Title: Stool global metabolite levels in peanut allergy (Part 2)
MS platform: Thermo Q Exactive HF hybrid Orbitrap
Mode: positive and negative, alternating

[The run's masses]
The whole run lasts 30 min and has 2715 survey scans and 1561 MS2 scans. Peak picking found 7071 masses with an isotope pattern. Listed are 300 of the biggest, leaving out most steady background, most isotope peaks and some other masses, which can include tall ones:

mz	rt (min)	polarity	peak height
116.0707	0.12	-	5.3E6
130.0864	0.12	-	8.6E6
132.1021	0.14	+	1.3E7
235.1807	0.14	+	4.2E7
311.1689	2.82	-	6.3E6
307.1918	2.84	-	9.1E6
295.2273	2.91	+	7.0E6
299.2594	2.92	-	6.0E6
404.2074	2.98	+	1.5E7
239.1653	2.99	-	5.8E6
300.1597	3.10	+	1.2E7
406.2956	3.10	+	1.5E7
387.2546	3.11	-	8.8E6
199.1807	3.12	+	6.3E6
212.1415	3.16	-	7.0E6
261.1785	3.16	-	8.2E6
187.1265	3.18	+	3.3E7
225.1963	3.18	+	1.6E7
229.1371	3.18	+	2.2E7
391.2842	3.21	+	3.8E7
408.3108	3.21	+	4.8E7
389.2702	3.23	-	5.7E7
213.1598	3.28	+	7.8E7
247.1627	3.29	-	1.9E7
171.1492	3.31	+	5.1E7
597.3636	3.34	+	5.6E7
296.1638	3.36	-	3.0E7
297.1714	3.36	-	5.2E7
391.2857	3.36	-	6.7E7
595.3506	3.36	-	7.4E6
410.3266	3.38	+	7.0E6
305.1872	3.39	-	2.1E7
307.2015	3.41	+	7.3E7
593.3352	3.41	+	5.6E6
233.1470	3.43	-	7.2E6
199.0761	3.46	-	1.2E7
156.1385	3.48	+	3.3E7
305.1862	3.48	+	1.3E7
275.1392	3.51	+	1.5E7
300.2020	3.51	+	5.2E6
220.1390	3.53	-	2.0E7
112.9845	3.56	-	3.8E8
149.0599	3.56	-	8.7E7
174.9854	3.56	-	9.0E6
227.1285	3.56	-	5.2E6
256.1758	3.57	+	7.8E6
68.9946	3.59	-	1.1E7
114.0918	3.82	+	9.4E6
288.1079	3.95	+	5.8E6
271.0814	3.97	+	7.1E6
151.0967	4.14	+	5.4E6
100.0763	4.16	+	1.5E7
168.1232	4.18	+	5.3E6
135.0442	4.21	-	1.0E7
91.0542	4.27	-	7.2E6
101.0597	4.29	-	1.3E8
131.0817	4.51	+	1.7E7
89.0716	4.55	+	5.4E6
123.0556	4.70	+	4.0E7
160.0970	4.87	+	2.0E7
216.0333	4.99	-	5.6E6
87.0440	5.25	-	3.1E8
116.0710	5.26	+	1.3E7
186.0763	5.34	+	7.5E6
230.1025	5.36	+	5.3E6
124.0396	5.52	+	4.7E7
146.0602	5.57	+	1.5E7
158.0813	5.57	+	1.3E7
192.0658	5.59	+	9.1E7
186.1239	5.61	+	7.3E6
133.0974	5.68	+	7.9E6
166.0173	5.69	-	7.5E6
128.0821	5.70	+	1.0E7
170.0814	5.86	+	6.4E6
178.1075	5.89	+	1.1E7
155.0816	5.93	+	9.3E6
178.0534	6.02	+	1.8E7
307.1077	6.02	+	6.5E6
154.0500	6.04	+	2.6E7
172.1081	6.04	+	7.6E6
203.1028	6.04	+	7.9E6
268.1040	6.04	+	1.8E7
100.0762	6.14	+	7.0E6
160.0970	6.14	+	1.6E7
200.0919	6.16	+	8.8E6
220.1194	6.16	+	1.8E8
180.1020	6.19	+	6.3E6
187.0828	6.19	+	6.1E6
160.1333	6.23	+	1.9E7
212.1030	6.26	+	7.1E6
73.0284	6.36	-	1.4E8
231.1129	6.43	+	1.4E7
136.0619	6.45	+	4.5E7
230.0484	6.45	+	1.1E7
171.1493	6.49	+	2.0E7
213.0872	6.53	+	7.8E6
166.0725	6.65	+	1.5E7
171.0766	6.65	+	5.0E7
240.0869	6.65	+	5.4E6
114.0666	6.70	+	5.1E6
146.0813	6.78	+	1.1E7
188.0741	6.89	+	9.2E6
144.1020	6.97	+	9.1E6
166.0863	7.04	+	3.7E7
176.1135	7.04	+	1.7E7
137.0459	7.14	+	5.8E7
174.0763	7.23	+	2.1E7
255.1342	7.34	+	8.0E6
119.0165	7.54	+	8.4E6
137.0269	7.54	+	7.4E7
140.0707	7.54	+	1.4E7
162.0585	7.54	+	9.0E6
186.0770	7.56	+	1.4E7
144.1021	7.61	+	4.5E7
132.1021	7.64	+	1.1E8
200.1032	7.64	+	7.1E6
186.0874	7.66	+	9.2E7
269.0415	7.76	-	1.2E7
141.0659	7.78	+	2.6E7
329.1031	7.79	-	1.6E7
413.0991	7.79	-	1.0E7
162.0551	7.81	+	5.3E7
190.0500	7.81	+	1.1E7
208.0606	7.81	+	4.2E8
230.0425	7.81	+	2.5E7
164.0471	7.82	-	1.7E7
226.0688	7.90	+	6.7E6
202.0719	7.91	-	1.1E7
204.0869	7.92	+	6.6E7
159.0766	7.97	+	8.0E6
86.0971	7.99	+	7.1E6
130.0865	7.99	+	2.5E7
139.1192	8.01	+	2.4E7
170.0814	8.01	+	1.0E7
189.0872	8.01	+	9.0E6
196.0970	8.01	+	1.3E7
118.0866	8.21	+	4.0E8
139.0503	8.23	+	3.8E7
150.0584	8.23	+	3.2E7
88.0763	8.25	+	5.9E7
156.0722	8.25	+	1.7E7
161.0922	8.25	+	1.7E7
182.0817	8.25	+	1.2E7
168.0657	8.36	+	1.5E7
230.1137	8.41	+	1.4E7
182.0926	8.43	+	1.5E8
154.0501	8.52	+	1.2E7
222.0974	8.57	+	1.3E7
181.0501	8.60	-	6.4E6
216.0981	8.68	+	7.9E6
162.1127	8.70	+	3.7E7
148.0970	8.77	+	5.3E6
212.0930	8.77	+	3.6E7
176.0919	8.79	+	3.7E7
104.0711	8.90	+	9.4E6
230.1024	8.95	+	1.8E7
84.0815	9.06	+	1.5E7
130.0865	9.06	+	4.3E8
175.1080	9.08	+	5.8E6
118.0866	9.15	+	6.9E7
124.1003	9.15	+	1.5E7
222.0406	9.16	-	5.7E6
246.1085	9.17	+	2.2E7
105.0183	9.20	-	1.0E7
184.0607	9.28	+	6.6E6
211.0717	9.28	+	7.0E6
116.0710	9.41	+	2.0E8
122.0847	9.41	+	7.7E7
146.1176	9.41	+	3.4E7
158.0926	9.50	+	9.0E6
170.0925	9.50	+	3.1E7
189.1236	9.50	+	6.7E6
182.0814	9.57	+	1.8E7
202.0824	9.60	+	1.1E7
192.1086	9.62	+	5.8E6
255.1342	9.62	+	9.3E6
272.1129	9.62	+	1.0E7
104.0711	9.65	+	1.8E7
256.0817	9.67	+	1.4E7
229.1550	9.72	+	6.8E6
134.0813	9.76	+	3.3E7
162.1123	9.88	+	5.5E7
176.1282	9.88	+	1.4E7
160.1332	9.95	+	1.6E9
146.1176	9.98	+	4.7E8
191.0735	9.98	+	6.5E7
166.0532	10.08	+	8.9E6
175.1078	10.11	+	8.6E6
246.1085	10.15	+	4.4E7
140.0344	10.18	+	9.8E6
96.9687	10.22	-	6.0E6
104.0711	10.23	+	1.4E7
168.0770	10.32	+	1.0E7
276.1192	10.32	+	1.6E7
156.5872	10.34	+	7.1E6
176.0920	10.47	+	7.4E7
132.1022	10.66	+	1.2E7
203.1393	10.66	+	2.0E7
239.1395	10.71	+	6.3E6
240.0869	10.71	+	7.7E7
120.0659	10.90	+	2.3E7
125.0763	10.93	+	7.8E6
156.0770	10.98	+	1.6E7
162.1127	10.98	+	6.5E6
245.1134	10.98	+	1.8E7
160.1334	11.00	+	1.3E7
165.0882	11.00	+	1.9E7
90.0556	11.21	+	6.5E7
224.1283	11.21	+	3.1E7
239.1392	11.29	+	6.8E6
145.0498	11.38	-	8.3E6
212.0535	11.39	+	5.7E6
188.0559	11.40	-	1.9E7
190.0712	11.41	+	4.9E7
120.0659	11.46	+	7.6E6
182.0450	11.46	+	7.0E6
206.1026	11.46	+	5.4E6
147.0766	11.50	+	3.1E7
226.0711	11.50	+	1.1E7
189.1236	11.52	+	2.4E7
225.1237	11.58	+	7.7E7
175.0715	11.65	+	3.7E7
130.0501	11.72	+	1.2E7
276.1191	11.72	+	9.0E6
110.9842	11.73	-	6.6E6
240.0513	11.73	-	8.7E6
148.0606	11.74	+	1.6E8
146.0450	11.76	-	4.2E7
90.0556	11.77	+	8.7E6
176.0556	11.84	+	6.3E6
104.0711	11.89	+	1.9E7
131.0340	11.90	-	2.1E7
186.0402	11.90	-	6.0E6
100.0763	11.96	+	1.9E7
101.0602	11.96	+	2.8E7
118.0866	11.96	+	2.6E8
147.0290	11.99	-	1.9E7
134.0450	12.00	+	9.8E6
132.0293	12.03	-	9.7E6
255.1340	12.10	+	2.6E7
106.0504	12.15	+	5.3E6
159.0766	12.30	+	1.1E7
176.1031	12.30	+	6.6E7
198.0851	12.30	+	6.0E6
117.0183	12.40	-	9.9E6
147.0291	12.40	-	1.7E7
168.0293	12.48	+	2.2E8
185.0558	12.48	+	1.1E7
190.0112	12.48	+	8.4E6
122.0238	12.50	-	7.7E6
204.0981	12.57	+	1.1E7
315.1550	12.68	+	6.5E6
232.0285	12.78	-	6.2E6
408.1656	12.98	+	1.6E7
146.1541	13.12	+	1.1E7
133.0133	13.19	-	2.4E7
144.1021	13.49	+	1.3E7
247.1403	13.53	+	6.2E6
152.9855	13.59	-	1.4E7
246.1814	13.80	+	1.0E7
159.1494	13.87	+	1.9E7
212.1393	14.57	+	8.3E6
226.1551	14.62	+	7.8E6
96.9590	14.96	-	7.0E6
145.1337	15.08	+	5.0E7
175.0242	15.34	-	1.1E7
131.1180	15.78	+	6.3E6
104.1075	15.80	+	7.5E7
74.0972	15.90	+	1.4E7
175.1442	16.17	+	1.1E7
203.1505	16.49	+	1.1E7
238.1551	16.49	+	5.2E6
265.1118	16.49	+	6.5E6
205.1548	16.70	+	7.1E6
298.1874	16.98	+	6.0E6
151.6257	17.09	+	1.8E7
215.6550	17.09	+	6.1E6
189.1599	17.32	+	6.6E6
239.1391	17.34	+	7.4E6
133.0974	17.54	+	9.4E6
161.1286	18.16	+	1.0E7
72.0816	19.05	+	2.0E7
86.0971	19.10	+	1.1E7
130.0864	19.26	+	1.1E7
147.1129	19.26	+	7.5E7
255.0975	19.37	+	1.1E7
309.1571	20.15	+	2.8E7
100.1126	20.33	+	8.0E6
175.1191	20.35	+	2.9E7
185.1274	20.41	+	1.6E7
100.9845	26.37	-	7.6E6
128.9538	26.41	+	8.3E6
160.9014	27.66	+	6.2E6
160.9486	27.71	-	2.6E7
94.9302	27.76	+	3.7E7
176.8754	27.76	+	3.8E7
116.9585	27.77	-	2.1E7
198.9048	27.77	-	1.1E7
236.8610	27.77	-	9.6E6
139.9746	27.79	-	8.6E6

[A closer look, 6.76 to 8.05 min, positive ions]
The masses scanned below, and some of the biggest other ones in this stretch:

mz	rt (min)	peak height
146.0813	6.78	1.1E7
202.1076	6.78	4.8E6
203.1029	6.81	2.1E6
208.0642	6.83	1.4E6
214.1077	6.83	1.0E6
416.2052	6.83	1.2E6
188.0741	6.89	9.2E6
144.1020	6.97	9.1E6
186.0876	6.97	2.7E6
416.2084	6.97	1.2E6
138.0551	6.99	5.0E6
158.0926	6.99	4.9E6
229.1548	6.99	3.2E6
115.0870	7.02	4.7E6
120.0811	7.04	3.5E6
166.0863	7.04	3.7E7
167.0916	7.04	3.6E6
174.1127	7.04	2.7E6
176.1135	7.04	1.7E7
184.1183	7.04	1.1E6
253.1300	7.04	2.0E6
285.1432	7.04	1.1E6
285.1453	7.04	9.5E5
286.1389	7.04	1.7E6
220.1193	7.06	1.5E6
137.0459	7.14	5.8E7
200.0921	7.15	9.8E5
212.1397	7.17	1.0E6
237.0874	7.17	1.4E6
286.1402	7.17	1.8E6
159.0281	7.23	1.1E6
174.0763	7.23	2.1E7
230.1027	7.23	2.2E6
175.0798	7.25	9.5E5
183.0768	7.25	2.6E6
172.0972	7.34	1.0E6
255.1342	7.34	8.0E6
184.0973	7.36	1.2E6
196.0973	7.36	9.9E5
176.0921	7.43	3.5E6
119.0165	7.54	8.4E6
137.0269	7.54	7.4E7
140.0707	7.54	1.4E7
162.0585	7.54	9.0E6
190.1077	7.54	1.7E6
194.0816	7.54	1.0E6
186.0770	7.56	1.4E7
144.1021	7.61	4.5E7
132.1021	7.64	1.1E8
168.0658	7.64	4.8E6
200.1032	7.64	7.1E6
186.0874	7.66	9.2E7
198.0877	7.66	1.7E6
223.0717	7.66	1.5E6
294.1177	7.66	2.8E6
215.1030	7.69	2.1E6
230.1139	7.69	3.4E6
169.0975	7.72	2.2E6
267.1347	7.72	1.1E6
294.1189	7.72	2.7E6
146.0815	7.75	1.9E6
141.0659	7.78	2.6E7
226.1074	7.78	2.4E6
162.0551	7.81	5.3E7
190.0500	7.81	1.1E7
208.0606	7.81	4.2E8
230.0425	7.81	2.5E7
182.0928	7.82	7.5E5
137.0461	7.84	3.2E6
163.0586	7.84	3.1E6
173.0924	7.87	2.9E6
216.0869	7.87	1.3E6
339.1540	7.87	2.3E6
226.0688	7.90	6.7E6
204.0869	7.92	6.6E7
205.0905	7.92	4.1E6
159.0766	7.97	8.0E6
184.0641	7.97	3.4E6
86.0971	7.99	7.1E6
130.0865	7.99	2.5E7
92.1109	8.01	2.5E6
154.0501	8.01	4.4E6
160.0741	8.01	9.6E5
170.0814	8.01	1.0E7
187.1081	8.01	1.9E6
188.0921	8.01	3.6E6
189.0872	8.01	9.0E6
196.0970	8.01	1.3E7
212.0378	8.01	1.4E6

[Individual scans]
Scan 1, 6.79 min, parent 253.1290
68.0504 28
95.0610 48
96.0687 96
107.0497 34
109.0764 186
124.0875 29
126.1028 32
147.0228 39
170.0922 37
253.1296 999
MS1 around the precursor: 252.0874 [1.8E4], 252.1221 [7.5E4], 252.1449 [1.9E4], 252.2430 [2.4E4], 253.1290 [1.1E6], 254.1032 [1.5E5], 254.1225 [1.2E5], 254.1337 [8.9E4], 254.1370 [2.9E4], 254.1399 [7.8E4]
C11H17N4O3+; most likely C11H16N4O3 as [M+H]+. No structure assigned. Class: Carboxylic acids and derivatives.
Assigned peaks:
  253.1296 precursor
  170.0922 C7H12N3O2+ (C4H5NO lost)
  126.1028 C6H12N3+ (C5H5NO3 lost)
  124.0875 C6H10N3+ (C5H7NO3 lost)
  109.0764 C6H9N2+ (C5H8N2O3 lost)
  107.0497 C7H7O+ (C4H10N4O2 lost)
  95.0610 C5H7N2+ (C6H10N2O3 lost)
  68.0504 C4H6N+ (C7H11N3O3 lost)
Possible structures for C11H16N4O3 [M+H]+ (probability):
  0.21 Cn1cncc1CC(NC(=O)C1CNC1)C(=O)O (in silico)
  0.79 not listed

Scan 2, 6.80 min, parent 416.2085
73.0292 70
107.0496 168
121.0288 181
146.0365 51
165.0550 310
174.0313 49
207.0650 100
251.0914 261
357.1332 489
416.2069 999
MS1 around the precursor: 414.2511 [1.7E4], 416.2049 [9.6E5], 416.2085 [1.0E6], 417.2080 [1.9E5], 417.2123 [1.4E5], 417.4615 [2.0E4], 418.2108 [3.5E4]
Best ion formula, uncertain: C23H30NO6+.
Assigned peaks:
  416.2069 precursor
  357.1332 C20H21O6+ (C3H9N lost)
  251.0914 C13H15O5+ (C10H15NO lost)
  207.0650 C11H11O4+
  174.0313 C10H6O3+•
  165.0550 C9H9O3+
  146.0365 C9H6O2+•
  121.0288 C7H5O2+
  107.0496 C7H7O+
  73.0292 C3H5O2+

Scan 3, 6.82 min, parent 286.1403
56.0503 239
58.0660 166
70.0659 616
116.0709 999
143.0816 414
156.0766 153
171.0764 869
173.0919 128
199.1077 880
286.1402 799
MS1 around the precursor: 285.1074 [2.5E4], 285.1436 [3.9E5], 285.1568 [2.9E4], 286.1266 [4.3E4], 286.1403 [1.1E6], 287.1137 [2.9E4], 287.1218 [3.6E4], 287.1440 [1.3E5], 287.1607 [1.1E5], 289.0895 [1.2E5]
C12H20N3O5+; most likely C12H19N3O5 as [M+H]+. No structure assigned.
Assigned peaks:
  286.1402 precursor
  199.1077 C9H15N2O3+ (C3H5NO2 lost)
  173.0919 C7H13N2O3+ (C5H7NO2 lost)
  171.0764 C7H11N2O3+ (C5H9NO2 lost)
  156.0766 C6H10N3O2+ (C6H10O3 lost)
  143.0816 C6H11N2O2+ (C6H9NO3 lost)
  116.0709 C5H10NO2+ (C7H10N2O3 lost)
  70.0659 C4H8N+
  58.0660 C3H8N+
  56.0503 C3H6N+
Possible structures (probability):
  0.06 CC=C(NC(=O)C(N)CO)C(=O)N1CCCC1C(=O)O as [M+H]+ (in silico)
  0.06 Ser-Thr-Pro, CC(O)C(NC(=O)C(N)CO)C(=O)N1CCCC1C(=O)O as [M+H-H2O]+
  0.88 not listed

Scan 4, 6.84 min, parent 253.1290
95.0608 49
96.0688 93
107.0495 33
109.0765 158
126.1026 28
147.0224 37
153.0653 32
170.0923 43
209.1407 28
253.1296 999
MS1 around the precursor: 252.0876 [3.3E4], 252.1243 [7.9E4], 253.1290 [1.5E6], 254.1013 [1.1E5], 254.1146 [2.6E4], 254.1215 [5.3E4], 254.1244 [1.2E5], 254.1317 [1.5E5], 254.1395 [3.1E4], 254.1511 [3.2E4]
C11H17N4O3+; most likely C11H16N4O3 as [M+H]+. No structure assigned. Class: Carboxylic acids and derivatives.
Assigned peaks:
  253.1296 precursor
  209.1407 C10H17N4O+ (CO2 lost)
  170.0923 C7H12N3O2+ (C4H5NO lost)
  153.0653 C7H9N2O2+ (C4H8N2O lost)
  126.1026 C6H12N3+ (C5H5NO3 lost)
  109.0765 C6H9N2+ (C5H8N2O3 lost)
  107.0495 C7H7O+ (C4H10N4O2 lost)
  95.0608 C5H7N2+ (C6H10N2O3 lost)
Possible structures for C11H16N4O3 [M+H]+ (probability):
  0.21 Cn1cncc1CC(NC(=O)C1CNC1)C(=O)O (in silico)
  0.79 not listed

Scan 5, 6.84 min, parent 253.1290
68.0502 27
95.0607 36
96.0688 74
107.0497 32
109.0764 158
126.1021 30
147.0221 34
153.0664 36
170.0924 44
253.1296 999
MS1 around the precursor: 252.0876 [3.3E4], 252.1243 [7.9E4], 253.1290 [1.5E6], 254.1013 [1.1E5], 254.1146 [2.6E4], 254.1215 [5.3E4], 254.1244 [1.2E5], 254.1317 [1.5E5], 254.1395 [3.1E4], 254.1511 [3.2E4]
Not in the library, but it fragments like Anserine (Cn1cncc1CC(N=C(O)CCN)C(=O)O) offset by +12.0000 = +C. Formula C11H16N4O3, [M+H]+. The formula is firmer than the structure.
Assigned peaks:
  253.1296 precursor
  170.0924 C7H12N3O2+ (C4H5NO lost)
  153.0664 C7H9N2O2+ (C4H8N2O lost)
  126.1021 C6H12N3+ (C5H5NO3 lost)
  109.0764 C6H9N2+ (C5H8N2O3 lost)
  95.0607 C5H7N2+ (C6H10N2O3 lost)
  68.0502 C4H6N+ (C7H11N3O3 lost)

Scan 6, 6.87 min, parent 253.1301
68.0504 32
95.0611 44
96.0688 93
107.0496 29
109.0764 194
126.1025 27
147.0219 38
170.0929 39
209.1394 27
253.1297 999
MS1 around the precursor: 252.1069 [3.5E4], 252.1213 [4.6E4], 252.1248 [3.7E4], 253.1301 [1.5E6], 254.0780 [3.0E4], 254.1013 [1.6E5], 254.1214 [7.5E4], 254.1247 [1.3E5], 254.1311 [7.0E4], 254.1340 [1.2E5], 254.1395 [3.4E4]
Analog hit: Anserine | Cn1cncc1CC(N=C(O)CCN)C(=O)O | [M+H]+ | delta +12.0000 | +C. Likely C11H16N4O3, observed as [M+H]+. The formula is firmer than the structure.
Assigned peaks:
  253.1297 precursor
  209.1394 C10H17N4O+ (CO2 lost)
  170.0929 C7H12N3O2+ (C4H5NO lost)
  126.1025 C6H12N3+ (C5H5NO3 lost)
  109.0764 C6H9N2+ (C5H8N2O3 lost)
  95.0611 C5H7N2+ (C6H10N2O3 lost)
  68.0504 C4H6N+ (C7H11N3O3 lost)

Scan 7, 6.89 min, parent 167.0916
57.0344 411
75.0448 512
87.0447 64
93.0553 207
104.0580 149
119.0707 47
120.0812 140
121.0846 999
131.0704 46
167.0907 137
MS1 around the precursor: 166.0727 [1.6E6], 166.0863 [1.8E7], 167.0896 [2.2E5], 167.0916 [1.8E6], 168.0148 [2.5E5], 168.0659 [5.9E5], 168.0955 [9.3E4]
By mass alone: 93.0553 C3H9O3+, 75.0448 C3H7O2+. No confident formula. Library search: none.

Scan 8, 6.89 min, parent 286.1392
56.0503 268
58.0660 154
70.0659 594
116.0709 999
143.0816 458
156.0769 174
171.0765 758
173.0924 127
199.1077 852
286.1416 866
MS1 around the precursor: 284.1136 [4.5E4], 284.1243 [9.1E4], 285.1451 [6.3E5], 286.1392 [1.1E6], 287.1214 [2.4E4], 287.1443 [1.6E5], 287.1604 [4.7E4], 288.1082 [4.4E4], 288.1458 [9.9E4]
C12H20N3O5+; most likely C12H19N3O5 as [M+H]+. No structure assigned.
Assigned peaks:
  286.1416 precursor
  199.1077 C9H15N2O3+ (C3H5NO2 lost)
  173.0924 C7H13N2O3+ (C5H7NO2 lost)
  171.0765 C7H11N2O3+ (C5H9NO2 lost)
  156.0769 C6H10N3O2+ (C6H10O3 lost)
  143.0816 C6H11N2O2+ (C6H9NO3 lost)
  116.0709 C5H10NO2+ (C7H10N2O3 lost)
  70.0659 C4H8N+
  58.0660 C3H8N+
  56.0503 C3H6N+
Possible structures (probability):
  0.06 CC=C(NC(=O)C(N)CO)C(=O)N1CCCC1C(=O)O as [M+H]+ (in silico)
  0.06 Ser-Thr-Pro, CC(O)C(NC(=O)C(N)CO)C(=O)N1CCCC1C(=O)O as [M+H-H2O]+
  0.88 not listed

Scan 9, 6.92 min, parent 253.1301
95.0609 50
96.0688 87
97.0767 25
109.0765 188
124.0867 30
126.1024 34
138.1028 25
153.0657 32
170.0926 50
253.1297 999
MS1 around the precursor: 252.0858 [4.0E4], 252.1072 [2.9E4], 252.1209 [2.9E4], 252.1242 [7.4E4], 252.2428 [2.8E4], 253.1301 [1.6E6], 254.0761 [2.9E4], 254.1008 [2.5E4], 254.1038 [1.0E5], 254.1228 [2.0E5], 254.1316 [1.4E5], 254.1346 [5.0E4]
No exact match. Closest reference: Anserine, Cn1cncc1CC(N=C(O)CCN)C(=O)O ([M+H]+ 241.1295), shifted by +12.0000 (+C). Ion C11H17N4O3+, neutral C11H16N4O3. Treat the relationship as a lead only.
Assigned peaks:
  253.1297 precursor
  170.0926 C7H12N3O2+ (C4H5NO lost)
  153.0657 C7H9N2O2+ (C4H8N2O lost)
  138.1028 C7H12N3+ (C4H5NO3 lost)
  126.1024 C6H12N3+ (C5H5NO3 lost)
  124.0867 C6H10N3+ (C5H7NO3 lost)
  109.0765 C6H9N2+ (C5H8N2O3 lost)
  97.0767 C5H9N2+ (C6H8N2O3 lost)
  95.0609 C5H7N2+ (C6H10N2O3 lost)

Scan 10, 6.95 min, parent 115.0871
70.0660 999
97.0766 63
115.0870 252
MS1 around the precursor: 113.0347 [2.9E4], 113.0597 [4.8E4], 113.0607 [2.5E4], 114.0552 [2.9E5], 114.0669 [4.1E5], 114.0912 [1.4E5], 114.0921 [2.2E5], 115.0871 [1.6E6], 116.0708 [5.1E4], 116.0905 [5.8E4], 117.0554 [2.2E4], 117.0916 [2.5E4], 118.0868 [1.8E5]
C5H11N2O+; most likely C5H10N2O as [M+H]+. No structure assigned. Class: Carboxylic acids and derivatives.
Assigned peaks:
  115.0870 precursor
  97.0766 C5H9N2+ (H2O lost)
  70.0660 C4H8N+ (CH3NO lost)
Possible structures (probability):
  0.43 3-aminopiperidin-2-one, NC1CCCNC1=O as [M+H]+
  0.26 Ornithine, NCCCC(N)C(=O)O as [M+H-H2O]+
  0.31 not listed

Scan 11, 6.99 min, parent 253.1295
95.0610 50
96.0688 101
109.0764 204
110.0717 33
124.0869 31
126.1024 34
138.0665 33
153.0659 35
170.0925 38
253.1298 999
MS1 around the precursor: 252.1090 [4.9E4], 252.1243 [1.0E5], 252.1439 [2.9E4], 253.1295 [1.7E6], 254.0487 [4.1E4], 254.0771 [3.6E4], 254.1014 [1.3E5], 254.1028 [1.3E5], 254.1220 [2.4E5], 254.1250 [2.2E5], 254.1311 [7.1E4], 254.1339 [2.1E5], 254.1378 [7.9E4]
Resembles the [M+H]+ spectrum of Anserine (Cn1cncc1CC(N=C(O)CCN)C(=O)O, m/z 241.1295); the precursor differs by +C. That gives C11H16N4O3 ([M+H]+). Treat the relationship as a lead only.
Assigned peaks:
  253.1298 precursor
  170.0925 C7H12N3O2+ (C4H5NO lost)
  153.0659 C7H9N2O2+ (C4H8N2O lost)
  126.1024 C6H12N3+ (C5H5NO3 lost)
  124.0869 C6H10N3+ (C5H7NO3 lost)
  109.0764 C6H9N2+ (C5H8N2O3 lost)
  95.0610 C5H7N2+ (C6H10N2O3 lost)

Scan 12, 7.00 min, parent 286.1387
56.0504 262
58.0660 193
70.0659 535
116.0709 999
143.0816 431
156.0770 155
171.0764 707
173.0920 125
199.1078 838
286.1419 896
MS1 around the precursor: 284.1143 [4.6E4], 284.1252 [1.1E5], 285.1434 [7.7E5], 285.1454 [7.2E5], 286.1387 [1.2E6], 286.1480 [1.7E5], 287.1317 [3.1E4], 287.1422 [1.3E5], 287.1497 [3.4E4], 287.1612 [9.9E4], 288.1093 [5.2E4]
C12H20N3O5+; most likely C12H19N3O5 as [M+H]+. No structure assigned.
Assigned peaks:
  286.1419 precursor
  199.1078 C9H15N2O3+ (C3H5NO2 lost)
  173.0920 C7H13N2O3+ (C5H7NO2 lost)
  171.0764 C7H11N2O3+ (C5H9NO2 lost)
  156.0770 C6H10N3O2+ (C6H10O3 lost)
  143.0816 C6H11N2O2+ (C6H9NO3 lost)
  116.0709 C5H10NO2+ (C7H10N2O3 lost)
  70.0659 C4H8N+
  58.0660 C3H8N+
  56.0504 C3H6N+
Possible structures (probability):
  0.06 CC=C(NC(=O)C(N)CO)C(=O)N1CCCC1C(=O)O as [M+H]+ (in silico)
  0.06 Ser-Thr-Pro, CC(O)C(NC(=O)C(N)CO)C(=O)N1CCCC1C(=O)O as [M+H-H2O]+
  0.88 not listed

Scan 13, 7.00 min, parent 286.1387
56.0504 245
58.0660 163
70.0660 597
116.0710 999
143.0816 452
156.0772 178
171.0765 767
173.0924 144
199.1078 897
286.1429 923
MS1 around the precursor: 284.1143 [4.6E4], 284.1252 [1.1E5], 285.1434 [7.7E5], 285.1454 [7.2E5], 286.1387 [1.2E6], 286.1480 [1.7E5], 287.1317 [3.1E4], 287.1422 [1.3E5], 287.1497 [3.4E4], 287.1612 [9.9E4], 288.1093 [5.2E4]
By mass alone: 173.0924 C7H13N2O3+, 171.0765 C7H11N2O3+, 143.0816 C6H11N2O2+, 116.0710 C5H10NO2+, 70.0660 C4H8N+, 58.0660 C3H8N+, 56.0504 C3H6N+. Possible markers: 70.0660 (proline immonium). Formula candidates: C12H20N3O5+ 0.10. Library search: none.

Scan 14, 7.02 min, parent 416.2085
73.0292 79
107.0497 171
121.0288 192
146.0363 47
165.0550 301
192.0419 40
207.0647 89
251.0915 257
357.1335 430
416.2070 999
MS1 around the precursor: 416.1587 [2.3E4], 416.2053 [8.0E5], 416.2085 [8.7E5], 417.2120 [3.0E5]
Best ion formula, uncertain: C23H30NO6+.
Assigned peaks:
  416.2070 precursor
  357.1335 C20H21O6+ (C3H9N lost)
  251.0915 C13H15O5+ (C10H15NO lost)
  207.0647 C11H11O4+
  165.0550 C9H9O3+
  146.0363 C9H6O2+•
  121.0288 C7H5O2+
  107.0497 C7H7O+
  73.0292 C3H5O2+

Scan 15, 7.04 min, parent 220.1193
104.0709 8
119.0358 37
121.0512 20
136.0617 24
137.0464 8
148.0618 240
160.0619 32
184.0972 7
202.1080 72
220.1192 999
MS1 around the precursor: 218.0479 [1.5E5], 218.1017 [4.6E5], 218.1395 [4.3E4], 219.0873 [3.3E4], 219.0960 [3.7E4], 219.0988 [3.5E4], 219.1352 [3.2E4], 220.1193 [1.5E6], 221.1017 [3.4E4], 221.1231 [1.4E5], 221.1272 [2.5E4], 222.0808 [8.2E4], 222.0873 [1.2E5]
[M+H]+ of C10H13N5O; a weak lead is 3-ethyl-1-(7H-purin-6-yl)azetidin-3-ol, CCC1(O)CN(c2ncnc3nc[nH]c23)C1 or something close to it.
Assigned peaks:
  220.1192 precursor
  160.0619 C7H6N5+ (C3H8O lost)
  148.0618 C6H6N5+ (C4H8O lost)
  136.0617 C5H6N5+ (C5H8O lost)
  121.0512 C5H5N4+ (C5H9NO lost)
  119.0358 C5H3N4+ (C5H11NO lost)

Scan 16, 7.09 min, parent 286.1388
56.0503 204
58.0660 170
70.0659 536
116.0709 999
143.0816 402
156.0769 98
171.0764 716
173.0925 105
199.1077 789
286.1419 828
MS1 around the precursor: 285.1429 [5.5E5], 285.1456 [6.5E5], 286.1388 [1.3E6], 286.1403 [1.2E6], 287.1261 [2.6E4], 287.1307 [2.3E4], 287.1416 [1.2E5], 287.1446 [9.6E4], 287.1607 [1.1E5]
C12H20N3O5+; most likely C12H19N3O5 as [M+H]+. No structure assigned. The spectrum may be mixed.
Assigned peaks:
  286.1419 precursor
  199.1077 C9H15N2O3+ (C3H5NO2 lost)
  173.0925 C7H13N2O3+ (C5H7NO2 lost)
  171.0764 C7H11N2O3+ (C5H9NO2 lost)
  156.0769 C6H10N3O2+ (C6H10O3 lost)
  143.0816 C6H11N2O2+ (C6H9NO3 lost)
  116.0709 C5H10NO2+ (C7H10N2O3 lost)
  70.0659 C4H8N+
  58.0660 C3H8N+
  56.0503 C3H6N+
Possible structures (probability):
  0.06 CC=C(NC(=O)C(N)CO)C(=O)N1CCCC1C(=O)O as [M+H]+ (in silico)
  0.06 Ser-Thr-Pro, CC(O)C(NC(=O)C(N)CO)C(=O)N1CCCC1C(=O)O as [M+H-H2O]+
  0.88 not listed

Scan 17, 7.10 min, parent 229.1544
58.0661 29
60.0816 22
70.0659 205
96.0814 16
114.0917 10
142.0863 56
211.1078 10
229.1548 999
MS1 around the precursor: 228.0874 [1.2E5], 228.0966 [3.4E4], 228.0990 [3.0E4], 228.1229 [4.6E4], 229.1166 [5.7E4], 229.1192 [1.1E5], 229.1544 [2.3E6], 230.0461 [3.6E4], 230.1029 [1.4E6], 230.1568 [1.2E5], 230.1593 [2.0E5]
Ion formula C11H21N2O3+; adduct and structure open.
Assigned peaks:
  229.1548 precursor
  142.0863 C7H12NO2+ (C4H9NO lost)
  114.0917 C6H12NO+ (C5H9NO2 lost)
  96.0814 C6H10N+ (C5H11NO3 lost)
  70.0659 C4H8N+ (C7H13NO3 lost)
  60.0816 C3H10N+ (C8H11NO3 lost)
  58.0661 C3H8N+ (C8H13NO3 lost)

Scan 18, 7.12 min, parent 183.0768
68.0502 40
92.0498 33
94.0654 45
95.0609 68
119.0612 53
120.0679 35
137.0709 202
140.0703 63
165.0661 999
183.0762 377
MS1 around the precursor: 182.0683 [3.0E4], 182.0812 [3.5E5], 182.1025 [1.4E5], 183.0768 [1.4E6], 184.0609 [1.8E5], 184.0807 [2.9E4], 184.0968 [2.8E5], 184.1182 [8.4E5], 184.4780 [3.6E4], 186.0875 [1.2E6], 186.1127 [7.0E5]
C8H11N2O3+; most likely C8H10N2O3 as [M+H]+. No structure assigned.
Assigned peaks:
  183.0762 precursor
  165.0661 C8H9N2O2+ (H2O lost)
  140.0703 C7H10NO2+ (HNCO lost)
  137.0709 C7H9N2O+ (CH2O2 lost)
  119.0612 C7H7N2+ (CH2O2 + H2O lost)
  95.0609 C5H7N2+ (C3H4O3 lost)
  94.0654 C6H8N+ (C2H3NO3 lost)
  68.0502 C4H6N+ (C4H5NO3 lost)

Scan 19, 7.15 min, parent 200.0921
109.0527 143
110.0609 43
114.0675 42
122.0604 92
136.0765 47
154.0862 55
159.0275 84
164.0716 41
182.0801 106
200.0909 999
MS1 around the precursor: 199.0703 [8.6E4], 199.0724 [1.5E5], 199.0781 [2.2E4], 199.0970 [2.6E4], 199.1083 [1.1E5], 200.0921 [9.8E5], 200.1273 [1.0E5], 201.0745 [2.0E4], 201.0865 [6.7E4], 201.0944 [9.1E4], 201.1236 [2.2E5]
C9H14NO4+; most likely C9H13NO4 as [M+H]+. No structure assigned.
Assigned peaks:
  200.0909 precursor
  164.0716 C9H10NO2+ (2 H2O lost)
  154.0862 C8H12NO2+ (CH2O2 lost)
  136.0765 C8H10NO+ (CH2O2 + H2O lost)
  122.0604 C7H8NO+ (C2H6O3 lost)
  110.0609 C6H8NO+ (C3H6O3 lost)
  109.0527 C6H7NO+•

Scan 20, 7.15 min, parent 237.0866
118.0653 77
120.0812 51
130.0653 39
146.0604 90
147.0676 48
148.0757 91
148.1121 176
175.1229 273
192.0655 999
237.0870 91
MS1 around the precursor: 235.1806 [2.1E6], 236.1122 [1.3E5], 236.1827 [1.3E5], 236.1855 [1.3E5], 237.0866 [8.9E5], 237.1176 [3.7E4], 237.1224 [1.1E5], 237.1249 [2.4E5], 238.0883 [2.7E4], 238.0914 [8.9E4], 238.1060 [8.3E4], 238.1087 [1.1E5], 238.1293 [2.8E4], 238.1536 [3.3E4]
Best ion formula, uncertain: C11H13N2O4+.
Assigned peaks:
  237.0870 precursor
  192.0655 C10H10NO3+ (CH3NO lost)
  148.0757 C9H10NO+ (C2H3NO3 lost)
  146.0604 C9H8NO+ (C2H5NO3 lost)
  120.0812 C8H10N+ (C3H3NO4 lost)
  118.0653 C8H8N+ (C3H5NO4 lost)

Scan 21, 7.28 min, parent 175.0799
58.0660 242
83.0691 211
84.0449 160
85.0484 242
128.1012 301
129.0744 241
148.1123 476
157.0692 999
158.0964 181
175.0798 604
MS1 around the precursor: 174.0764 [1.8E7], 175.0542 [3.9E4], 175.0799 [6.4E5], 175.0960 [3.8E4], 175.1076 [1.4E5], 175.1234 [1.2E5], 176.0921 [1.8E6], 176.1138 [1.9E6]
Ion formula C7H12NO4+; adduct and structure open. The selected precursor is its M+1 isotope peak.

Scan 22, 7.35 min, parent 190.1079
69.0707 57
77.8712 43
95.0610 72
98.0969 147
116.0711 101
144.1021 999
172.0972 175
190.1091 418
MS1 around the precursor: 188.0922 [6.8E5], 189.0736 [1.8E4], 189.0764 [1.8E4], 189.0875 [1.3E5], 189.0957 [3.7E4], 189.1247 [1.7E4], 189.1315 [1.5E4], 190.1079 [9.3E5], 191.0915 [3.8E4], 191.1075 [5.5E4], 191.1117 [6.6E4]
Ion formula C8H16NO4+; adduct and structure open. Class: Carboxylic acids and derivatives.
Assigned peaks:
  190.1091 precursor
  172.0972 C8H14NO3+ (H2O lost)
  144.1021 C7H14NO2+ (CH2O2 lost)
  116.0711 C5H10NO2+ (C3H6O2 lost)
  98.0969 C6H12N+ (C2H4O4 lost)
  69.0707 C5H9+ (C3H7NO4 lost)

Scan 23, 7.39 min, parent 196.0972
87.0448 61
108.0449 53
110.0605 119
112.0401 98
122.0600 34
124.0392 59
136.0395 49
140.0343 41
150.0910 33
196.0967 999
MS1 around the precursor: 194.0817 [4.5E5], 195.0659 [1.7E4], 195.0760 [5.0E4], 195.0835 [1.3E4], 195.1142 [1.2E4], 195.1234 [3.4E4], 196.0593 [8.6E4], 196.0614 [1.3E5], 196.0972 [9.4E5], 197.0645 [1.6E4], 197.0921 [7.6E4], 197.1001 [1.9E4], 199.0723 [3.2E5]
C10H14NO3+; most likely C10H13NO3 as [M+H]+. No structure assigned.
Assigned peaks:
  196.0967 precursor
  150.0910 C9H12NO+ (CH2O2 lost)
  140.0343 C6H6NO3+ (C4H8 lost)
  136.0395 C7H6NO2+ (C3H8O lost)
  124.0392 C6H6NO2+ (C4H8O lost)
  122.0600 C7H8NO+ (C3H6O2 lost)
  112.0401 C5H6NO2+ (C5H8O lost)
  110.0605 C6H8NO+ (C4H6O2 lost)
  108.0449 C6H6NO+ (C4H8O2 lost)
  87.0448 C4H7O2+ (C6H7NO lost)

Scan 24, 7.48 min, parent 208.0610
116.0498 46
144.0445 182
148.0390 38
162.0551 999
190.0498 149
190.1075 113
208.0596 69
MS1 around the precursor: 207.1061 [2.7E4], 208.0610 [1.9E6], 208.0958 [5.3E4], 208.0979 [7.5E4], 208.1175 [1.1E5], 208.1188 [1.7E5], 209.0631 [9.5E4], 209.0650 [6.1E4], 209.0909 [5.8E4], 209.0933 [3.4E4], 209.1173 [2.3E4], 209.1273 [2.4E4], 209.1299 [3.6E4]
C10H10NO4+; most likely C10H9NO4 as [M+H]+. No structure assigned.
Assigned peaks:
  208.0596 precursor
  190.0498 C10H8NO3+ (H2O lost)
  162.0551 C9H8NO2+ (CH2O2 lost)
  144.0445 C9H6NO+ (CH2O2 + H2O lost)
  116.0498 C8H6N+ (C2H4O4 lost)
Possible structures for C10H9NO4 [M+H]+ (probability):
  0.08 2-(6-hydroxy-2-oxo-1,3-dihydroindol-3-yl)acetic acid, O=C(O)CC1C(=O)Nc2cc(O)ccc21
  0.07 2-(7-hydroxy-2-oxo-1,3-dihydroindol-3-yl)acetic acid, O=C(O)CC1C(=O)Nc2c(O)cccc21
  0.05 2-(5-hydroxy-2-oxo-1,3-dihydroindol-3-yl)acetic acid, O=C(O)CC1C(=O)Nc2ccc(O)cc21 (in silico)
  0.80 not listed

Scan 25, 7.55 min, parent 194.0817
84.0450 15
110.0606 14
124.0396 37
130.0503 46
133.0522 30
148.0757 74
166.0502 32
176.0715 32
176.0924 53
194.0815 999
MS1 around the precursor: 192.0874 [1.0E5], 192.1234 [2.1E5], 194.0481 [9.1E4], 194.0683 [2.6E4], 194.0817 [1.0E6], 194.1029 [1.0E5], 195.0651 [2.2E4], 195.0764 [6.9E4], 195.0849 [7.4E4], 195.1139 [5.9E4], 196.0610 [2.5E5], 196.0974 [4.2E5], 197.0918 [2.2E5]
Best ion formula, uncertain: C10H12NO3+. This spectrum alone may not be enough to confirm it.
Assigned peaks:
  194.0815 precursor
  176.0715 C10H10NO2+ (H2O lost)
  166.0502 C8H8NO3+ (C2H4 lost)
  148.0757 C9H10NO+ (CH2O2 lost)
  133.0522 C8H7NO+•
  130.0503 C5H8NO3+ (C5H4 lost)
  124.0396 C6H6NO2+ (C4H6O lost)
  110.0606 C6H8NO+ (C4H4O2 lost)
  84.0450 C4H6NO+ (C6H6O2 lost)

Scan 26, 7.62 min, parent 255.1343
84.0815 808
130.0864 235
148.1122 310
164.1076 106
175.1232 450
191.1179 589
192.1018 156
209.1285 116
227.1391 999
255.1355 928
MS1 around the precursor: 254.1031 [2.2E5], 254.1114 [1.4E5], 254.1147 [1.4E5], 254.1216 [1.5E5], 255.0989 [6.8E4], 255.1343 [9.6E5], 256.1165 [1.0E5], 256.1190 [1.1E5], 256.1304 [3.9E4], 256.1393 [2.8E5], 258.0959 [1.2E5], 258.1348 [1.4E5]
Ion formula C12H19N2O4+; adduct and structure open. Class: Carboxylic acids and derivatives.
Assigned peaks:
  255.1355 precursor
  227.1391 C11H19N2O3+ (CO lost)
  209.1285 C11H17N2O2+ (CH2O2 lost)
  192.1018 C11H14NO2+ (CH5NO2 lost)
  191.1179 C11H15N2O+ (CH2O2 + H2O lost)
  175.1232 C11H15N2+ (CH4O4 lost)
  164.1076 C10H14NO+ (C2H5NO3 lost)
  148.1122 C10H14N+ (C2H5NO4 lost)
  130.0864 C6H12NO2+ (C6H7NO2 lost)
  84.0815 C5H10N+ (C7H9NO4 lost)
Possible structures for C12H18N2O4 [M+H]+ (probability):
  0.06 Furosine, NC(CCCCNCC(=O)c1ccco1)C(=O)O
  0.04 pyrraline, NC(CCCCn1c(C=O)ccc1CO)C(=O)O
  0.90 not listed

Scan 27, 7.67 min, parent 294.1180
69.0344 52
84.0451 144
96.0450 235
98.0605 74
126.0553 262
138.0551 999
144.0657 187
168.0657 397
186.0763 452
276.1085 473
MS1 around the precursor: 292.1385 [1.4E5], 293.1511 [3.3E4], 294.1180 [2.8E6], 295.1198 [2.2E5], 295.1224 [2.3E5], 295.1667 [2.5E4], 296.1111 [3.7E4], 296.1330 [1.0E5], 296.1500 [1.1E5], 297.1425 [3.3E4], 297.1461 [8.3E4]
Level 2: N-Acetylmuramic Acid | C11H19NO8 | [M+H]+ | CC(OC1C(O)C(CO)OC(O)C1NC(C)=O)C(=O)O. Class: Organooxygen compounds.
Assigned peaks:
  276.1085 C11H18NO7+ (H2O lost)
  186.0763 C8H12NO4+ (C3H8O4 lost)
  168.0657 C8H10NO3+
  144.0657 C6H10NO3+ (C5H10O5 lost)
  138.0551 C7H8NO2+
  126.0553 C6H8NO2+ (C5H12O6 lost)
  98.0605 C5H8NO+ (C6H12O7 lost)
  96.0450 C5H6NO+ (C6H14O7 lost)
  84.0451 C4H6NO+

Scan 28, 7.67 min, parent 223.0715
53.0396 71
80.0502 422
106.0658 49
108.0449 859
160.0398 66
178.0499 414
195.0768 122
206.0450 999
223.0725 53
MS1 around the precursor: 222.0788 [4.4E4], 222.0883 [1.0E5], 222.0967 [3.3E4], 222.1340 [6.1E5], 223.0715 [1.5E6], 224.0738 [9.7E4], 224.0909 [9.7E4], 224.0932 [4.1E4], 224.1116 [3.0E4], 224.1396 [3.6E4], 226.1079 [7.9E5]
Best ion formula, uncertain: C10H11N2O4+.
Assigned peaks:
  223.0725 precursor
  206.0450 C10H8NO4+ (NH3 lost)
  195.0768 C9H11N2O3+ (CO lost)
  178.0499 C9H8NO3+ (CH3NO lost)
  160.0398 C9H6NO2+ (CH5NO2 lost)
  108.0449 C6H6NO+ (C4H5NO3 lost)
  106.0658 C7H8N+ (C3H3NO4 lost)
  80.0502 C5H6N+ (C5H5NO4 lost)
  53.0396 C4H5+ (C6H6N2O4 lost)

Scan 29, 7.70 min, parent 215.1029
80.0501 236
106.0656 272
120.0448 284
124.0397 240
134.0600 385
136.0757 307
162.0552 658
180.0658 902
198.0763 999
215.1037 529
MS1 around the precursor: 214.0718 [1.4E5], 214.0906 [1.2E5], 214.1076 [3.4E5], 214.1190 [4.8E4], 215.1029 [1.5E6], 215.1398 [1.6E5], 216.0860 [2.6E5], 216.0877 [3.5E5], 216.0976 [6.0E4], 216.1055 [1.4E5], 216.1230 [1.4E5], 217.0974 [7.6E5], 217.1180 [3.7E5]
Ion formula C9H15N2O4+; adduct and structure open.
Assigned peaks:
  215.1037 precursor
  198.0763 C9H12NO4+ (NH3 lost)
  180.0658 C9H10NO3+ (H2O + NH3 lost)
  162.0552 C9H8NO2+ (2 H2O + NH3 lost)
  136.0757 C8H10NO+ (CH5NO3 lost)
  134.0600 C8H8NO+
  124.0397 C6H6NO2+ (C3H9NO2 lost)
  120.0448 C7H6NO+
  106.0656 C7H8N+ (C2H7NO4 lost)
  80.0501 C5H6N+ (C4H9NO4 lost)

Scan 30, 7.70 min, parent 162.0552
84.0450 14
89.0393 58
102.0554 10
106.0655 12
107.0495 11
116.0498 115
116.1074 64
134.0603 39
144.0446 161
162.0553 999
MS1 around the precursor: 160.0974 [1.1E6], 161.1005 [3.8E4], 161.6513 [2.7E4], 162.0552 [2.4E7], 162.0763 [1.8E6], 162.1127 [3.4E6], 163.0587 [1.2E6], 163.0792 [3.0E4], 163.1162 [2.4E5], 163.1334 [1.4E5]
This mass peaks at the same time as that of scan 24, whose fragments include this mass, so it may be a piece formed before the scan. Without that clue: C9H8NO2+; most likely C9H7NO2 as [M+H]+. No structure assigned. Class: Quinolines and derivatives.
Assigned peaks:
  162.0553 precursor
  144.0446 C9H6NO+ (H2O lost)
  134.0603 C8H8NO+ (CO lost)
  116.0498 C8H6N+ (CH2O2 lost)
  107.0495 C7H7O+ (C2HNO lost)
  106.0655 C7H8N+ (C2O2 lost)
  89.0393 C7H5+ (C2H3NO2 lost)
Possible structures for C9H7NO2 [M+H]+ (probability):
  0.07 2,8-Quinolinediol, O=c1ccc2cccc(O)c2[nH]1
  0.04 quinoline-2,6-diol, Oc1ccc2nc(O)ccc2c1
  0.04 Quinoline-4,8-diol, Oc1ccnc2c(O)cccc12
  0.85 not listed

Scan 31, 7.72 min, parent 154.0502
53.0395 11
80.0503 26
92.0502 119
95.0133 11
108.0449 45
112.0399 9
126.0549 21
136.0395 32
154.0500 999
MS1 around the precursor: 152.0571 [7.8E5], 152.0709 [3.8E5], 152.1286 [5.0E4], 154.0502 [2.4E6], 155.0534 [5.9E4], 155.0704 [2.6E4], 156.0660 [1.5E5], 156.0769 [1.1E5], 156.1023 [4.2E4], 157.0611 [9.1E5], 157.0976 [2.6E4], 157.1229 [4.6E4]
C7H8NO3+; most likely C7H7NO3 as [M+H]+. No structure assigned.
Assigned peaks:
  154.0500 precursor
  136.0395 C7H6NO2+ (H2O lost)
  126.0549 C6H8NO2+ (CO lost)
  112.0399 C5H6NO2+ (C2H2O lost)
  108.0449 C6H6NO+ (CH2O2 lost)
  95.0133 C5H3O2+ (C2H5NO lost)
  92.0502 C6H6N+ (CH2O3 lost)
  80.0503 C5H6N+ (C2H2O3 lost)
  53.0395 C4H5+ (C3H3NO3 lost)
Possible structures for C7H7NO3 [M+H]+ (probability):
  0.06 4-Hydroxy-6-methylnicotinic acid, Cc1cc(=O)c(C(=O)O)c[nH]1
  0.05 1-methyl-4-oxopyridine-3-carboxylic acid, Cn1ccc(=O)c(C(=O)O)c1
  0.89 not listed

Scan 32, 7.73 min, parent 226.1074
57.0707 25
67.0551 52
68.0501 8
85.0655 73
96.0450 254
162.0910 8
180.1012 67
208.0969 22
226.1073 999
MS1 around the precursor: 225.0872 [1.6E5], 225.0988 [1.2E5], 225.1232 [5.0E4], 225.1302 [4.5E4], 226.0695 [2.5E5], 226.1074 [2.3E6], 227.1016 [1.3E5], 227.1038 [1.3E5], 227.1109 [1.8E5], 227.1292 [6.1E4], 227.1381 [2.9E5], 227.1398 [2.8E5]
Ion formula C11H16NO4+; adduct and structure open.
Assigned peaks:
  226.1073 precursor
  208.0969 C11H14NO3+ (H2O lost)
  96.0450 C5H6NO+ (C6H10O3 lost)
  85.0655 C5H9O+ (C6H7NO3 lost)
  67.0551 C5H7+ (C6H9NO4 lost)
  57.0707 C4H9+ (C7H7NO4 lost)
Possible structures for C11H15NO4 [M+H]+ (probability):
  0.11 O=C(O)C1CCCN1Cc1ccc(CO)o1
  0.89 not listed

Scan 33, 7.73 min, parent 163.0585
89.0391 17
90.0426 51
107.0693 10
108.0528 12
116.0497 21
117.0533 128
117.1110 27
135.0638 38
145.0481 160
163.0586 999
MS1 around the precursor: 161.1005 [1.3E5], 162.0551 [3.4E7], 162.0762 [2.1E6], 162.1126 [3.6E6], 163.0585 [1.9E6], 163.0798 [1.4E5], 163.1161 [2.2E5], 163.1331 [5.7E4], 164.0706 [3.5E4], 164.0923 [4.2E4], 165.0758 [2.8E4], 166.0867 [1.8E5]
Ion formula C9H8NO2+; adduct and structure open. The selected precursor is its M+1 isotope peak.

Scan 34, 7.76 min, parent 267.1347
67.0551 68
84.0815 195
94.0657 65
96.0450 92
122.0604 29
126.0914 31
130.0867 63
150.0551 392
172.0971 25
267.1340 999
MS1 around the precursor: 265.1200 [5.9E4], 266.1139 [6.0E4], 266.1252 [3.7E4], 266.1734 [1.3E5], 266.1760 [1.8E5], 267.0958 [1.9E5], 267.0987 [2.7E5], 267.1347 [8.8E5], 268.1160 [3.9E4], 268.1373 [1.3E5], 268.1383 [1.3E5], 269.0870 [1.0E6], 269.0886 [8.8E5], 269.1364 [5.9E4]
Ion formula C13H19N2O4+; adduct and structure open.
Assigned peaks:
  267.1340 precursor
  172.0971 C8H14NO3+ (C5H5NO lost)
  150.0551 C8H8NO2+ (C5H11NO2 lost)
  130.0867 C6H12NO2+ (C7H7NO2 lost)
  126.0914 C7H12NO+ (C6H7NO3 lost)
  122.0604 C7H8NO+ (C6H11NO3 lost)
  96.0450 C5H6NO+ (C8H13NO3 lost)
  94.0657 C6H8N+ (C7H11NO4 lost)
  84.0815 C5H10N+ (C8H9NO4 lost)
  67.0551 C5H7+
Possible structures for C13H18N2O4 [M+H]+ (probability):
  0.07 4-[[(5S)-5-amino-5-carboxypentyl]amino]benzoic acid, NC(CCCCNc1ccc(C(=O)O)cc1)C(=O)O
  0.06 CC(C)C(NC(=O)CCn1cccc1C=O)C(=O)O
  0.87 not listed

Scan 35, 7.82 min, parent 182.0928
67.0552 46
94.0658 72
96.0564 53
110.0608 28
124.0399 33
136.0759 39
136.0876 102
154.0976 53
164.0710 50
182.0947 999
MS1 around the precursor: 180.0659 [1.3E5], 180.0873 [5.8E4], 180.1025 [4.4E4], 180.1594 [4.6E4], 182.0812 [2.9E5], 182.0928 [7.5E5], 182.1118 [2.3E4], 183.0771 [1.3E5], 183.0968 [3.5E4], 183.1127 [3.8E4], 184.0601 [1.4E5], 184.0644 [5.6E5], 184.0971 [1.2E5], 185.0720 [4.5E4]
Mass differences fit CO to 154.0976, CH2O2 to 136.0876. Formula candidates: C8H12N3O2+ 0.84. The first would be C8H11N3O2 as [M+H]+. If C8H12N3O2+: peaks explained: 154.0976 C7H12N3O+, 136.0876 C7H10N3+, 124.0399 C6H6NO2+, 110.0608 C6H8NO+, 96.0564 C4H6N3+, 94.0658 C6H8N+, 67.0552 C5H7+. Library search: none.

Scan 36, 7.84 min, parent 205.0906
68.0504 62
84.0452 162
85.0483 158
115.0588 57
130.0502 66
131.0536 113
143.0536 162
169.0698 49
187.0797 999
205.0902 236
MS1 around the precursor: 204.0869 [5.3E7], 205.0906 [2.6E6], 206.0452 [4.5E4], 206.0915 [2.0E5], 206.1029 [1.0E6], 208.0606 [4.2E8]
Ion formula C8H14NO5+; adduct and structure open. The selected precursor is its M+1 isotope peak.

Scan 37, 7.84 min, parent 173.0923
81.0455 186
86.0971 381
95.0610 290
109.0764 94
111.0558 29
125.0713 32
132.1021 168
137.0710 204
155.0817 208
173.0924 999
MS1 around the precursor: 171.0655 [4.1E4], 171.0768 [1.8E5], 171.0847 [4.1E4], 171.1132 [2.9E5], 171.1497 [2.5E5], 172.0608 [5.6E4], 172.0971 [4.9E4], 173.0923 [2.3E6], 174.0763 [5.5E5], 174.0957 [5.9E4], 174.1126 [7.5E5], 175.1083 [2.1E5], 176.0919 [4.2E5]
Tentatively 4-(1H-imidazol-5-yl)butane-1,2,3-triol, OCC(O)C(O)Cc1cnc[nH]1 (C7H12N2O3, [M+H]+).
Assigned peaks:
  173.0924 precursor
  155.0817 C7H11N2O2+ (H2O lost)
  137.0710 C7H9N2O+ (2 H2O lost)
  125.0713 C6H9N2O+ (CH4O2 lost)
  111.0558 C5H7N2O+ (C2H6O2 lost)
  109.0764 C6H9N2+ (CH2O2 + H2O lost)
  95.0610 C5H7N2+ (C2H6O3 lost)
  86.0971 C5H12N+ (C2HNO3 lost)
  81.0455 C4H5N2+ (C3H8O3 lost)
Possible structures for C7H12N2O3 [M+H]+ (probability):
  0.60 4-(1H-imidazol-5-yl)butane-1,2,3-triol, OCC(O)C(O)Cc1cnc[nH]1
  0.40 not listed

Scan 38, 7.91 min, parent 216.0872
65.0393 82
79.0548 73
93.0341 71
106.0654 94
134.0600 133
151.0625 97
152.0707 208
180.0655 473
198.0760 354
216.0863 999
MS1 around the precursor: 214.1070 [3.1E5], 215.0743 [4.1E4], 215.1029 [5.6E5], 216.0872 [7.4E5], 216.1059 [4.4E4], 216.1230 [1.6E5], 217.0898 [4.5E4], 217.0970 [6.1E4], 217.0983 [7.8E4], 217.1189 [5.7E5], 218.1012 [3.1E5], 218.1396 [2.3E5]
C9H14NO5+; most likely C9H13NO5 as [M+H]+. No structure assigned.
Assigned peaks:
  216.0863 precursor
  198.0760 C9H12NO4+ (H2O lost)
  180.0655 C9H10NO3+ (2 H2O lost)
  152.0707 C8H10NO2+ (CH2O2 + H2O lost)
  151.0625 C8H9NO2+•
  134.0600 C8H8NO+
  106.0654 C7H8N+ (C2H6O5 lost)
  93.0341 C6H5O+ (C3H9NO4 lost)
  79.0548 C6H7+ (C3H7NO5 lost)
  65.0393 C5H5+ (C4H9NO5 lost)
Possible structures for C9H13NO5 [M+H]+ (probability):
  0.13 2,4,5,6-tetrakis(hydroxymethyl)pyridin-3-ol, OCc1nc(CO)c(CO)c(CO)c1O
  0.09 OCc1cnc(CO)c(O)c1C(O)CO (in silico)
  0.05 Cc1ncc(CO)c(C(O)C(O)O)c1O (in silico)
  0.73 not listed

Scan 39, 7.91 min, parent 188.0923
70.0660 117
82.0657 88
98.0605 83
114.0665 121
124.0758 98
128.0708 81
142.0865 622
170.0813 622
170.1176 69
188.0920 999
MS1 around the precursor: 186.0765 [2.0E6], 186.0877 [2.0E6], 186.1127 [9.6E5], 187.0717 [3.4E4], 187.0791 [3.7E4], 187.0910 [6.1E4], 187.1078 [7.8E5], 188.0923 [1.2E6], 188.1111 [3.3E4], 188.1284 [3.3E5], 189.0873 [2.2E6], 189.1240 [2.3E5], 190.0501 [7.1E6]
C8H14NO4+; most likely C8H13NO4 as [M+H]+. No structure assigned. Class: Carboxylic acids and derivatives.
Assigned peaks:
  188.0920 precursor
  170.0813 C8H12NO3+ (H2O lost)
  142.0865 C7H12NO2+ (CH2O2 lost)
  128.0708 C6H10NO2+ (C2H4O2 lost)
  124.0758 C7H10NO+ (CH2O2 + H2O lost)
  98.0605 C5H8NO+ (C3H6O3 lost)
  82.0657 C5H8N+ (C3H6O4 lost)
  70.0660 C4H8N+ (C4H6O4 lost)

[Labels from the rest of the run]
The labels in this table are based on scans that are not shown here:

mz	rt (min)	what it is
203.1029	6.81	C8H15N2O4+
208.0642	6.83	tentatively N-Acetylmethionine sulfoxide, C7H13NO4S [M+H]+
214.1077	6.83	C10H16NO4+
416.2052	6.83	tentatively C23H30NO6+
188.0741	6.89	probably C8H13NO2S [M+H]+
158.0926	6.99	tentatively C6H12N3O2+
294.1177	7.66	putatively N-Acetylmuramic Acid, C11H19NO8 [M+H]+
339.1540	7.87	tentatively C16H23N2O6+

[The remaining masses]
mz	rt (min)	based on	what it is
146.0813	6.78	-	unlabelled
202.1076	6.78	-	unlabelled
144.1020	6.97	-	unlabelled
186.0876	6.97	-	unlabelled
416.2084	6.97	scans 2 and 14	tentatively C23H30NO6+
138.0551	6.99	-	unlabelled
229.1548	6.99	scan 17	C11H21N2O3+
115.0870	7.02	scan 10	probably C5H10N2O [M+H]+
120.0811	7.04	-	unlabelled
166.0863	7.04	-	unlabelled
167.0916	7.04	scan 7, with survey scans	probably an isotope peak of 166.0863
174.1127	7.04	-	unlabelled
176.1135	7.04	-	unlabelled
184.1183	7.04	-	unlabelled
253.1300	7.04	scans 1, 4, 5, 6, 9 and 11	probably C11H16N4O3 [M+H]+
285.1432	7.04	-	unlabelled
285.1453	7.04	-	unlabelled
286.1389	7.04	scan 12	probably C12H19N3O5 [M+H]+
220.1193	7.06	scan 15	tentatively 3-ethyl-1-(7H-purin-6-yl)azetidin-3-ol or an isomer, C10H13N5O [M+H]+
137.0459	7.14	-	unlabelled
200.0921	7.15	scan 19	probably C9H13NO4 [M+H]+
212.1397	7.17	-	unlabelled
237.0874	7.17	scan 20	tentatively C11H13N2O4+
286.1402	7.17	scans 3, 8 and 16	probably C12H19N3O5 [M+H]+
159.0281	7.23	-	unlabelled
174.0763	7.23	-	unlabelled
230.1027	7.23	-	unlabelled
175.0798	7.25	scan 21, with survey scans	probably an isotope peak of 174.0763
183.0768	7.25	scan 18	probably C8H10N2O3 [M+H]+
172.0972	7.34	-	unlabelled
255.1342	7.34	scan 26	C12H19N2O4+
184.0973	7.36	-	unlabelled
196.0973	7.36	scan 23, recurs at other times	probably C10H13NO3 [M+H]+ (perhaps background, or a peak's tail)
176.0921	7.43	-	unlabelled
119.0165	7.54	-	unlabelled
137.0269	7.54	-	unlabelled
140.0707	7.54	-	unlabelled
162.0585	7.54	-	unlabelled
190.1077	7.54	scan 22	C8H16NO4+
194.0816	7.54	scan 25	tentatively C10H12NO3+
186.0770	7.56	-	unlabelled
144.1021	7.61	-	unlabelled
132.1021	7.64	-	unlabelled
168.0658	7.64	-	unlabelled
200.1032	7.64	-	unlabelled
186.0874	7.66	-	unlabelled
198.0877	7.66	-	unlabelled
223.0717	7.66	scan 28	tentatively C10H11N2O4+
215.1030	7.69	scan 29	C9H15N2O4+
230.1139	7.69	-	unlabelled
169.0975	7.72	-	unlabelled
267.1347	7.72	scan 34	C13H19N2O4+
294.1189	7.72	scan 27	putatively N-Acetylmuramic Acid, C11H19NO8 [M+H]+
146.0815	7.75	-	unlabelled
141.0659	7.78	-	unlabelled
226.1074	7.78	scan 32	C11H16NO4+
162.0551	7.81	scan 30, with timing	C9H8NO2+, probably an in-source fragment of the molecule that gives 208.0606 (C10H9NO4)
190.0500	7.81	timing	probably [M+H-H2O]+ of the molecule that gives 208.0606 (C10H9NO4)
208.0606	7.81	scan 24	probably C10H9NO4 [M+H]+
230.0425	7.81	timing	probably [M+Na]+ of the molecule that gives 208.0606 (C10H9NO4)
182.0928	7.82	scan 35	unlabelled
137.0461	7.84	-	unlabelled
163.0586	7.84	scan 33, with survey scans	probably an isotope peak of 162.0551
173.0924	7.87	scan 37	tentatively 4-(1H-imidazol-5-yl)butane-1,2,3-triol, C7H12N2O3 [M+H]+
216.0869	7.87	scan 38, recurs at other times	probably C9H13NO5 [M+H]+ (perhaps background, or a peak's tail)
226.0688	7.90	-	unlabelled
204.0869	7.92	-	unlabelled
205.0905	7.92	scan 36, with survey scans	probably an isotope peak of 204.0869
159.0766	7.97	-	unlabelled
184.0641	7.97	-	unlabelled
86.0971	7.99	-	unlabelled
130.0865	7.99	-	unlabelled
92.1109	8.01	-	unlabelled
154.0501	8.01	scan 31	probably C7H7NO3 [M+H]+
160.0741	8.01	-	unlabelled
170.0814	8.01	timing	probably [M+H-H2O]+ of the molecule that gives 188.0921 (C8H13NO4)
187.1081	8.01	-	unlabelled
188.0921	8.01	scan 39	probably C8H13NO4 [M+H]+
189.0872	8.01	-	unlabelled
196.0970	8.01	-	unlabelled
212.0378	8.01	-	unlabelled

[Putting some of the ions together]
- At 7.81 min, 4 masses probably come from one molecule, C10H9NO4: 208.0606 [M+H]+, 230.0425 [M+Na]+, 190.0500 [M+H-H2O]+ and 162.0551 fragment.
- At 8.01 min, 2 masses probably come from one molecule, C8H13NO4: 188.0921 [M+H]+ and 170.0814 [M+H-H2O]+.